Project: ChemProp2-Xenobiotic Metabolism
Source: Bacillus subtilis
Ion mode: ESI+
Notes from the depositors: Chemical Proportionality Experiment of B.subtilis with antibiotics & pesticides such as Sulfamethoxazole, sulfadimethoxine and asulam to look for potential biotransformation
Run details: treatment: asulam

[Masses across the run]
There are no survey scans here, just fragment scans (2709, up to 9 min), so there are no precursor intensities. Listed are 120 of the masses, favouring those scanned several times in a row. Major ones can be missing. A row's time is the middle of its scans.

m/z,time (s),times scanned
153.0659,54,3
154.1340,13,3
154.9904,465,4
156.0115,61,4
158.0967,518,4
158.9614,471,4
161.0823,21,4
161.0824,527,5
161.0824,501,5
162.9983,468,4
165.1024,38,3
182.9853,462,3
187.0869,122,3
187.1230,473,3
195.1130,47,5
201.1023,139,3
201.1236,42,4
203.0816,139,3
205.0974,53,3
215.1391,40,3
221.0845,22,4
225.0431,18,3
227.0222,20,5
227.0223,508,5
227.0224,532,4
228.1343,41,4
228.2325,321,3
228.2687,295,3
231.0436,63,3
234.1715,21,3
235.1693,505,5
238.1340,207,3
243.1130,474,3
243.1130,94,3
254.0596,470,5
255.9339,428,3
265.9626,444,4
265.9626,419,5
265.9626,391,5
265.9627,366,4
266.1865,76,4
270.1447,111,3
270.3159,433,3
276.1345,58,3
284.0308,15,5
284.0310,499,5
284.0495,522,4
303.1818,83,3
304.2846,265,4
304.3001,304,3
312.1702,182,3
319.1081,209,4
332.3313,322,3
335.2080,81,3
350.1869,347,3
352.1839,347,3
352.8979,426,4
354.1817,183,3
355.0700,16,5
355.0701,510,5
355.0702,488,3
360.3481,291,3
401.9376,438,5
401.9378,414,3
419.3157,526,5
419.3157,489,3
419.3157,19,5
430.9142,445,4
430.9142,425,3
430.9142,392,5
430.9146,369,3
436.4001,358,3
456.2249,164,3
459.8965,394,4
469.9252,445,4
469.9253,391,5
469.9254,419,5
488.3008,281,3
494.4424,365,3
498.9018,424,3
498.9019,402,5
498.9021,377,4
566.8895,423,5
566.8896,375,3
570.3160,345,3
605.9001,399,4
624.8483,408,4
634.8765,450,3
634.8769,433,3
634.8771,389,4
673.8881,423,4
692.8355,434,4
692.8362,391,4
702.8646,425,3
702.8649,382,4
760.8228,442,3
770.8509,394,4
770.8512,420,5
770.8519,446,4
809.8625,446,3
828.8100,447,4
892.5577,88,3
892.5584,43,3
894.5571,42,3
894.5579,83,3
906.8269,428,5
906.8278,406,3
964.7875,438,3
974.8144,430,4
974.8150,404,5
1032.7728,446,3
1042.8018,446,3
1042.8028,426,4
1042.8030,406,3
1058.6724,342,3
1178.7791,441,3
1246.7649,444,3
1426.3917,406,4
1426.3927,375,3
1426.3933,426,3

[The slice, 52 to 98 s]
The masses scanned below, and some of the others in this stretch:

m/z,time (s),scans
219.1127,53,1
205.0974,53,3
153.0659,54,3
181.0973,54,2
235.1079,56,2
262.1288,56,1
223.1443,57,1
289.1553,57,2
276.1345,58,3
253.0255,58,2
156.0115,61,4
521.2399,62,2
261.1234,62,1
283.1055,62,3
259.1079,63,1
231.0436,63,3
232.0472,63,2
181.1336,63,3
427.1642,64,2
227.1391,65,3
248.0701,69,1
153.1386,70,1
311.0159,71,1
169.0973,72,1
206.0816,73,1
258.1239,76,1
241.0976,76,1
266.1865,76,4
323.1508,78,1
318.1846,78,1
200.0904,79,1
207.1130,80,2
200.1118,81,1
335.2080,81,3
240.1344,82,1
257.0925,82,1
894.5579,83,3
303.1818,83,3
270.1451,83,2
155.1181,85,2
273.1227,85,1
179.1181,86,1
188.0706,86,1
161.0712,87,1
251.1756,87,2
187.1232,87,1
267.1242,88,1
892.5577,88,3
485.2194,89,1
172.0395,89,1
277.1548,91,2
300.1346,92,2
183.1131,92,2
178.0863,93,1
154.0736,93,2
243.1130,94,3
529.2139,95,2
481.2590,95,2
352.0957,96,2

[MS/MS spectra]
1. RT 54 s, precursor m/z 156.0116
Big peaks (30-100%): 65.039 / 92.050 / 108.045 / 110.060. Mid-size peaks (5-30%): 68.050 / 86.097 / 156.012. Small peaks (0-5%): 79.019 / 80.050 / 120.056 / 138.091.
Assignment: Sulfanilic acid, Nc1ccc(S(=O)(=O)O)cc1; C6H7NO3S, [M+H-H2O]+. No standard was run. Likely class: Benzene and substituted derivatives.
Peak assignments: 156.012: C6H6NO2S+ precursor | 108.045: C6H6NO+ | 92.050: C6H6N+ (piece *c1ccc(N)cc1) | 68.050: C4H6N+ | 65.039: C5H5+
Ranked candidates for C6H7NO3S [M+H-H2O]+: Sulfanilic acid, Nc1ccc(S(=O)(=O)O)cc1 99% | other 1%

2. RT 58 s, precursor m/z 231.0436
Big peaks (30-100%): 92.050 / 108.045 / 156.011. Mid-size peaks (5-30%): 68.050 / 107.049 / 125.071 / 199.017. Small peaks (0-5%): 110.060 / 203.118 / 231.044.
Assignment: Asulam, COC(=O)NS(=O)(=O)c1ccc(N)cc1; C8H10N2O4S, [M+H]+. No standard was run. Likely class: Benzene and substituted derivatives.
Peak assignments: 231.044: C8H11N2O4S+ precursor | 199.017: C7H7N2O3S+ | 156.011: C6H6NO2S+ (piece *S(=O)(=O)c1ccc(N)cc1) | 125.071: C6H9N2O+ | 108.045: C6H6NO+ | 107.049: C7H7O+ | 92.050: C6H6N+ (piece *c1ccc(N)cc1) | 68.050: C4H6N+
Ranked candidates for C8H10N2O4S [M+H]+: Asulam, COC(=O)NS(=O)(=O)c1ccc(N)cc1 97% | other 3%

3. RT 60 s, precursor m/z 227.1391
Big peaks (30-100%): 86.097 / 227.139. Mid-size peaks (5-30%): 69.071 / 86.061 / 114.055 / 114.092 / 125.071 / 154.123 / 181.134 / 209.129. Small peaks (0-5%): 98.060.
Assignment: Ion C11H19N2O3+, likely [M+H]+ of C11H18N2O3; structure open. Likely class: Carboxylic acids and derivatives.
Peak assignments: 227.139: C11H19N2O3+ precursor | 209.129: C11H17N2O2+ | 181.134: C10H17N2O+ | 154.123: C9H16NO+ | 125.071: C6H9N2O+ | 114.092: C6H12NO+ | 114.055: C5H8NO2+ | 86.097: C5H12N+ | 86.061: C4H8NO+ | 69.071: C5H9+
Ranked candidates for C11H18N2O3 [M+H]+: cyclo(L-Leu-L-4-Hyp), CC(C)CC1NC(=O)C2CC(O)CN2C1=O 15% | CC(C)CC1NC(=O)C2C(O)CCN2C1=O 11% | CCC(C)C1NC(=O)C2CC(O)CN2C1=O 6% | CCC(C)C1NC(=O)C2C(O)CCN2C1=O 4% | CC(C)CC1N=C(O)C2CCC(O)N2C1=O 3% | other 61%

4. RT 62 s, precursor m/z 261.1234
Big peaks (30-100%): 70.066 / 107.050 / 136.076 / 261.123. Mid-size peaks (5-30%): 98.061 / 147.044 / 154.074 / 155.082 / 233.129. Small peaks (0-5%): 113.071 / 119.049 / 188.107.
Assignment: Neutral formula C14H16N2O3 ([M+H]+); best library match cyclo(tyrosyl-prolyl), SMILES O=C1C(Cc2ccc(O)cc2)N=C(O)C2CCCN12. A positional isomer or stereoisomer could give the same spectrum. Compound class: Organic acids and derivatives > Carboxylic acids and derivatives.
Peak assignments: 261.123: C14H17N2O3+ precursor | 233.129: C13H17N2O2+ | 188.107: C12H14NO+ | 155.082: C7H11N2O2+ (piece *C1N=C(O)C2CCCN2C1=O) | 154.074: C7H10N2O2+• | 147.044: C9H7O2+ | 136.076: C8H10NO+ tyrosine immonium | 119.049: C8H7O+ | 113.071: C5H9N2O+ | 107.050: C7H7O+ hydroxybenzyl | 98.061: C5H8NO+ | 70.066: C4H8N+ pyrrolinium (proline/pyrrolidine immonium)

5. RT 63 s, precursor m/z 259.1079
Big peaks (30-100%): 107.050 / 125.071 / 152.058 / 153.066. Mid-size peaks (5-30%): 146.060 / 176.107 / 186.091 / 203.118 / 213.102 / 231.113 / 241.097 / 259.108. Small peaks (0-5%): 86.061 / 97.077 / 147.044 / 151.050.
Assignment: Ion formula C14H15N2O3+; adduct and structure open. Likely class: Carboxylic acids and derivatives.
Peak assignments: 259.108: C14H15N2O3+ precursor | 241.097: C14H13N2O2+ | 231.113: C13H15N2O2+ | 213.102: C13H13N2O+ | 203.118: C12H15N2O+ | 186.091: C12H12NO+ | 176.107: C11H14NO+ | 153.066: C7H9N2O2+ | 152.058: C7H8N2O2+• | 151.050: C7H7N2O2+ | 146.060: C9H8NO+ | 125.071: C6H9N2O+ | 107.050: C7H7O+

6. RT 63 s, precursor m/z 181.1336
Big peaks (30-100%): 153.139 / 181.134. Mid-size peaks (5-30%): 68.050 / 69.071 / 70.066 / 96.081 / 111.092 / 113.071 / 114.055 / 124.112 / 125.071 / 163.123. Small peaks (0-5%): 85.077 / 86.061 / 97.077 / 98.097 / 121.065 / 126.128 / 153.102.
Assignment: Ion formula C10H17N2O+; adduct and structure open. Likely class: Carboxylic acids and derivatives.
Peak assignments: 181.134: C10H17N2O+ precursor | 163.123: C10H15N2+ | 153.139: C9H17N2+ | 153.102: C8H13N2O+ | 126.128: C8H16N+ | 125.071: C6H9N2O+ | 124.112: C8H14N+ | 113.071: C5H9N2O+ | 111.092: C6H11N2+ | 97.077: C5H9N2+ | 96.081: C6H10N+ | 85.077: C4H9N2+ | 70.066: C4H8N+ | 69.071: C5H9+ | 68.050: C4H6N+

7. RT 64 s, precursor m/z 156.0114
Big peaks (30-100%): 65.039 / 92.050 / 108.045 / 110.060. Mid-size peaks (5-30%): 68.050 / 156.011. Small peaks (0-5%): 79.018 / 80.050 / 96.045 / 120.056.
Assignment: Ion formula C6H6NO2S+; adduct and structure open. Likely class: Benzene and substituted derivatives. May be an in-source fragment.
Peak assignments: 156.011: C6H6NO2S+ precursor | 108.045: C6H6NO+ | 92.050: C6H6N+ | 68.050: C4H6N+ | 65.039: C5H5+

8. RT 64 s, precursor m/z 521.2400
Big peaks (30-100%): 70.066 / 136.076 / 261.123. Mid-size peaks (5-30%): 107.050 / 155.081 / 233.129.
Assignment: Ion formula C28H33N4O6+; adduct and structure open. Likely class: Carboxylic acids and derivatives.
Peak assignments: 261.123: C14H17N2O3+ | 233.129: C13H17N2O2+ | 155.081: C7H11N2O2+ | 136.076: C8H10NO+ | 107.050: C7H7O+ | 70.066: C4H8N+

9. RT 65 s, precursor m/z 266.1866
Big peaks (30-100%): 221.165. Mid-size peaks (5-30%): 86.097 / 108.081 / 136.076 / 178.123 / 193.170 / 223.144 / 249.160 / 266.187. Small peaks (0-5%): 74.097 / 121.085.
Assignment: Tentative composition C14H24N3O2+.
Peak assignments: 266.187: C14H24N3O2+ precursor | 249.160: C14H21N2O2+ | 223.144: C12H19N2O2+ | 221.165: C13H21N2O+ | 193.170: C12H21N2+ | 178.123: C11H16NO+ | 136.076: C8H10NO+ | 108.081: C7H10N+ | 86.097: C5H12N+

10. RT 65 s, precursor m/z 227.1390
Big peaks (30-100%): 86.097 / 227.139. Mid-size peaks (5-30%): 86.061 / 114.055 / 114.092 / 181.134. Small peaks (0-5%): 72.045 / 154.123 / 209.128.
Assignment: Ion C11H19N2O3+, likely [M+H]+ of C11H18N2O3; structure open. Likely class: Carboxylic acids and derivatives.
Peak assignments: 227.139: C11H19N2O3+ precursor | 181.134: C10H17N2O+ | 114.092: C6H12NO+ | 114.055: C5H8NO2+ | 86.097: C5H12N+ | 86.061: C4H8NO+
Ranked candidates for C11H18N2O3 [M+H]+: CC(C)CC1NC(=O)C2C(O)CCN2C1=O 7% | cyclo(L-Leu-L-4-Hyp), CC(C)CC1NC(=O)C2CC(O)CN2C1=O 6% | CC(C)CC1N=C(O)C2CCC(O)N2C1=O 4% | other 83%

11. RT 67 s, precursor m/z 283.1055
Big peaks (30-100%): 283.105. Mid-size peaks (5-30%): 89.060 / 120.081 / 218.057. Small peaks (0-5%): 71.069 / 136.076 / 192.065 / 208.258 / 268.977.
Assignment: [M+Na]+ of C14H16N2O3: cyclo(tyrosyl-prolyl), O=C1NC(Cc2ccc(O)cc2)C(=O)N2CCCC12, or an isomer much like it. Likely class: Carboxylic acids and derivatives. This ion alone may not settle the call.
Peak assignments: 283.105: C14H16N2NaO3+ precursor | 192.065: C10H10NO3+ | 136.076: C8H10NO+ | 120.081: C8H10N+

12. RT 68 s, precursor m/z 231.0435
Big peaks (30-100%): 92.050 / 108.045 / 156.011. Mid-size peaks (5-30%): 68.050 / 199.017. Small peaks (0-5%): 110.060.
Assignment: Asulam, COC(=O)NS(=O)(=O)c1ccc(N)cc1; C8H10N2O4S, [M+H]+. No standard was run. Likely class: Benzene and substituted derivatives.
Peak assignments: 199.017: C7H7N2O3S+ | 156.011: C6H6NO2S+ (piece *S(=O)(=O)c1ccc(N)cc1) | 108.045: C6H6NO+ | 92.050: C6H6N+ (piece *c1ccc(N)cc1) | 68.050: C4H6N+
Ranked candidates for C8H10N2O4S [M+H]+: Asulam, COC(=O)NS(=O)(=O)c1ccc(N)cc1 97% | other 3%

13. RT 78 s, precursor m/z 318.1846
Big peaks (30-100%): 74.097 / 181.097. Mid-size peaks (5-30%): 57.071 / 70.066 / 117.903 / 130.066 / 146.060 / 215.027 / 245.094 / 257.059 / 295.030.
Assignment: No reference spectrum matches. Formula: undetermined. Small ions: 146.060 C9H8NO+, 130.066 C9H8N+, 70.066 C4H8N+.

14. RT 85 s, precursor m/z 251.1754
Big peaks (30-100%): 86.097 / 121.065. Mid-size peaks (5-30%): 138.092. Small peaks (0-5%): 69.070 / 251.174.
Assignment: Ion C14H23N2O2+, likely [M+H]+ of C14H22N2O2; structure open. Likely class: Carboxylic acids and derivatives.
Peak assignments: 251.174: C14H23N2O2+ precursor | 138.092: C8H12NO+ | 121.065: C8H9O+ | 86.097: C5H12N+

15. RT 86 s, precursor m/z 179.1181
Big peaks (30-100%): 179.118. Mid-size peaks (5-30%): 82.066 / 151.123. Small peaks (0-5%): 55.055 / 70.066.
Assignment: Ion formula C10H15N2O+; adduct and structure open.
Peak assignments: 179.118: C10H15N2O+ precursor | 151.123: C9H15N2+ | 82.066: C5H8N+ | 55.055: C4H7+

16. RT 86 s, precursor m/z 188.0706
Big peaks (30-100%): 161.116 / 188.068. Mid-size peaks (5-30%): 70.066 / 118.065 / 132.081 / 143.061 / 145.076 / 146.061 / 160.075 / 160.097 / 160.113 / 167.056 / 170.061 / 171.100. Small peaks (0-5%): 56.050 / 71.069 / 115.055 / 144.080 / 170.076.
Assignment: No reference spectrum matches. Formula: undetermined. Mass differences fit H2O to 170.061, CO to 160.075, C2H2O to 146.061. Small ions: 143.061 C9H7N2+, 132.081 C9H10N+, 118.065 C8H8N+.

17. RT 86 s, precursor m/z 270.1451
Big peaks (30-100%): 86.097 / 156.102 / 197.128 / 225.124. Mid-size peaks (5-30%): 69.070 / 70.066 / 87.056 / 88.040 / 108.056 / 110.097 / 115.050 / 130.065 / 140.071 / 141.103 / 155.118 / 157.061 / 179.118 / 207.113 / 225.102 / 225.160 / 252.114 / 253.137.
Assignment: Tentative composition C12H20N3O4+. Likely class: Carboxylic acids and derivatives.
Peak assignments: 225.124: C11H17N2O3+ | 207.113: C11H15N2O2+ | 197.128: C10H17N2O2+ | 179.118: C10H15N2O+ | 157.061: C6H9N2O3+ | 156.102: C8H14NO2+ | 155.118: C8H15N2O+ | 141.103: C7H13N2O+ | 140.071: C7H10NO2+ | 130.065: C9H8N+ | 115.050: C4H7N2O2+ | 110.097: C7H12N+ | 108.056: C5H6N3+ | 88.040: C3H6NO2+ | 87.056: C3H7N2O+ | 86.097: C5H12N+ | 70.066: C4H8N+ | 69.070: C5H9+

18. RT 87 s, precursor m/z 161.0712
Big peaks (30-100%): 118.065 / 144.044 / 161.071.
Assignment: Ion C9H9N2O+, likely [M+H]+ of C9H8N2O; structure open. Likely class: Indoles and derivatives.
Peak assignments: 161.071: C9H9N2O+ precursor | 144.044: C9H6NO+ | 118.065: C8H8N+
Ranked candidates for C9H8N2O [M+H]+: 1H-indole-3-carboxamide, NC(=O)c1c[nH]c2ccccc12 19% | other 81%

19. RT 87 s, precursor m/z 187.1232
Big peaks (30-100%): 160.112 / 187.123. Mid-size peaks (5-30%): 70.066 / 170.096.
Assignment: Ion formula C12H15N2+; adduct and structure open.
Peak assignments: 187.123: C12H15N2+ precursor | 170.096: C12H12N+ | 160.112: C11H14N+ | 70.066: C4H8N+

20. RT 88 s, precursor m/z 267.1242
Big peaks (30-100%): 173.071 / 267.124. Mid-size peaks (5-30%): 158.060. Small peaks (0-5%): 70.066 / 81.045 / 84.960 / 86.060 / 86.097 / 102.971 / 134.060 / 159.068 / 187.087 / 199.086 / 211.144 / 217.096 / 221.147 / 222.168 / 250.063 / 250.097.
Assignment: Ion formula C15H15N4O+; adduct and structure open.
Peak assignments: 267.124: C15H15N4O+ precursor | 199.086: C12H11N2O+ | 187.087: C11H11N2O+ | 173.071: C10H9N2O+ | 159.068: C8H7N4+ | 158.060: C10H8NO+ | 134.060: C8H8NO+ | 86.060: C4H8NO+ | 81.045: C4H5N2+ | 70.066: C4H8N+
Ranked candidates for C15H14N4O [M+H]+: 2-[2-(1H-imidazol-5-yl)ethyliminomethyl]quinolin-8-ol, Oc1cccc2ccc(C=NCCc3cnc[nH]3)nc12 18% | other 82%

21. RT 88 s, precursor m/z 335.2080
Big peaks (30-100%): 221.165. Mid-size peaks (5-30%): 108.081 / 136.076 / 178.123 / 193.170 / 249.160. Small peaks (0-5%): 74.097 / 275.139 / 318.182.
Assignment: Tentative composition C17H27N4O3+.
Peak assignments: 318.182: C17H24N3O3+ | 249.160: C14H21N2O2+ | 221.165: C13H21N2O+ | 193.170: C12H21N2+ | 178.123: C11H16NO+ | 136.076: C8H10NO+ | 108.081: C7H10N+

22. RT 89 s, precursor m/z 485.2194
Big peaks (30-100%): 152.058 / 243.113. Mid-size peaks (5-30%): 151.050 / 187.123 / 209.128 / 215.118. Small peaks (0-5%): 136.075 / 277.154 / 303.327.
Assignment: Ion formula C28H29N4O4+; adduct and structure open.
Peak assignments: 243.113: C14H15N2O2+ | 215.118: C13H15N2O+ | 209.128: C11H17N2O2+ | 187.123: C12H15N2+ | 152.058: C7H8N2O2+• | 151.050: C7H7N2O2+

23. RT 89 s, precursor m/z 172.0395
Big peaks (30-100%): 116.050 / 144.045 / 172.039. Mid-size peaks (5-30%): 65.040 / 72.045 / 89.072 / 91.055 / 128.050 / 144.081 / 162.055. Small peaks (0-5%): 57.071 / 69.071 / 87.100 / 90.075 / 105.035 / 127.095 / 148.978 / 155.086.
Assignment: Ion formula C10H6NO2+; adduct and structure open.
Peak assignments: 172.039: C10H6NO2+ precursor | 144.045: C9H6NO+ | 128.050: C9H6N+ | 116.050: C8H6N+

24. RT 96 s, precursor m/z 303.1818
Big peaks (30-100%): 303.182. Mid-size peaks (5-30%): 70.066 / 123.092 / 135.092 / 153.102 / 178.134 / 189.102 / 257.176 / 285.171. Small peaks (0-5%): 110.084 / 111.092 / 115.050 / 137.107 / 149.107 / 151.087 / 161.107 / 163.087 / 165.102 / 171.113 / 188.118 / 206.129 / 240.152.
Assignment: Ion formula C16H23N4O2+; adduct and structure open.
Peak assignments: 303.182: C16H23N4O2+ precursor | 285.171: C16H21N4O+ | 257.176: C15H21N4+ | 206.129: C11H16N3O+ | 189.102: C11H13N2O+ | 188.118: C11H14N3+ | 178.134: C10H16N3+ | 171.113: C8H15N2O2+ | 165.102: C9H13N2O+ | 163.087: C9H11N2O+ | 161.107: C10H13N2+ | 153.102: C8H13N2O+ | 151.087: C8H11N2O+ | 149.107: C9H13N2+ | 137.107: C8H13N2+ | 135.092: C8H11N2+ | 123.092: C7H11N2+ | 115.050: C4H7N2O2+ | 111.092: C6H11N2+ | 70.066: C4H8N+

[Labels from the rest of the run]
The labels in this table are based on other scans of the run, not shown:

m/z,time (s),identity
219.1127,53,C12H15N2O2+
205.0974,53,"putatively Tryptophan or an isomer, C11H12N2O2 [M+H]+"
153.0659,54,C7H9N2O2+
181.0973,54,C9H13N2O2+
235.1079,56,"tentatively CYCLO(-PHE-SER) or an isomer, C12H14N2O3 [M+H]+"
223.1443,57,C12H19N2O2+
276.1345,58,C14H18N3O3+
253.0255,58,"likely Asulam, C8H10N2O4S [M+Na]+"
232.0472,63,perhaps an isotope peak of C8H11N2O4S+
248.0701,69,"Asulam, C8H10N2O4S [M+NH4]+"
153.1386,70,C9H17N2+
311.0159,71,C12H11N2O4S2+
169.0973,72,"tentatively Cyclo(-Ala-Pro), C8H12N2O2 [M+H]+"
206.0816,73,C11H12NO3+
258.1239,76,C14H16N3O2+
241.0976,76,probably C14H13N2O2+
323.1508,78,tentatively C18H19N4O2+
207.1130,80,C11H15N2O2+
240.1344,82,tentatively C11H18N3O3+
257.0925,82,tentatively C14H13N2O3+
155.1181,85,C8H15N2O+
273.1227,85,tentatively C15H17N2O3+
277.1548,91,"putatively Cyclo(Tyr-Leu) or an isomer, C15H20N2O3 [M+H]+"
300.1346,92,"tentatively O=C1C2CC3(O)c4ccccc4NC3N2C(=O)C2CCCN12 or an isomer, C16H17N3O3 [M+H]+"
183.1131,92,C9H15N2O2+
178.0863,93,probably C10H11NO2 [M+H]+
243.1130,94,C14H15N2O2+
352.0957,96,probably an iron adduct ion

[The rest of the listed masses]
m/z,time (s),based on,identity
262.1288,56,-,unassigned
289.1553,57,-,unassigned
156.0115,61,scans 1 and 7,"Sulfanilic acid, C6H7NO3S [M+H-H2O]+, usually a lab contaminant"
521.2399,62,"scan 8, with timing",probably [2M+H]+ of the molecule that gives 283.1055 (likely cyclo(tyrosyl-prolyl) or an isomer)
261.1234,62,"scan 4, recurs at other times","putatively cyclo(tyrosyl-prolyl), C14H16N2O3 [M+H]+ (perhaps background, or a peak's tail)"
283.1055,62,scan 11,"likely cyclo(tyrosyl-prolyl) or an isomer, C14H16N2O3 [M+Na]+"
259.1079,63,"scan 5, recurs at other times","C14H15N2O3+ (perhaps background, or a peak's tail)"
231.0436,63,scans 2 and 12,"Asulam, C8H10N2O4S [M+H]+"
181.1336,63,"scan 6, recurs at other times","C10H17N2O+ (perhaps background, or a peak's tail)"
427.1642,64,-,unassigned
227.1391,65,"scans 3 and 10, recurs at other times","probably C11H18N2O3 [M+H]+ (perhaps background, or a peak's tail)"
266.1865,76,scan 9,tentatively C14H24N3O2+
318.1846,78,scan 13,unassigned
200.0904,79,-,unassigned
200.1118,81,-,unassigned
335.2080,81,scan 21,tentatively C17H27N4O3+
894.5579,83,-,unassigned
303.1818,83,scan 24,C16H23N4O2+
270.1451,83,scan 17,tentatively C12H20N3O4+
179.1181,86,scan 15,C10H15N2O+
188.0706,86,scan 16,unassigned
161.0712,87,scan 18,probably C9H8N2O [M+H]+
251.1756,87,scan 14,probably C14H22N2O2 [M+H]+
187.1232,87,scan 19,C12H15N2+
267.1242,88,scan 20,C15H15N4O+
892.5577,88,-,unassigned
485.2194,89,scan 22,C28H29N4O4+
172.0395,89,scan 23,C10H6NO2+
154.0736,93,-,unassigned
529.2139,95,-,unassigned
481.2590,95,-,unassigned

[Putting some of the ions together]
- At 62 s, 2 masses probably come from one molecule, likely cyclo(tyrosyl-prolyl) or an isomer (C14H16N2O3): 283.1055 [M+Na]+ and 521.2399 [2M+H]+.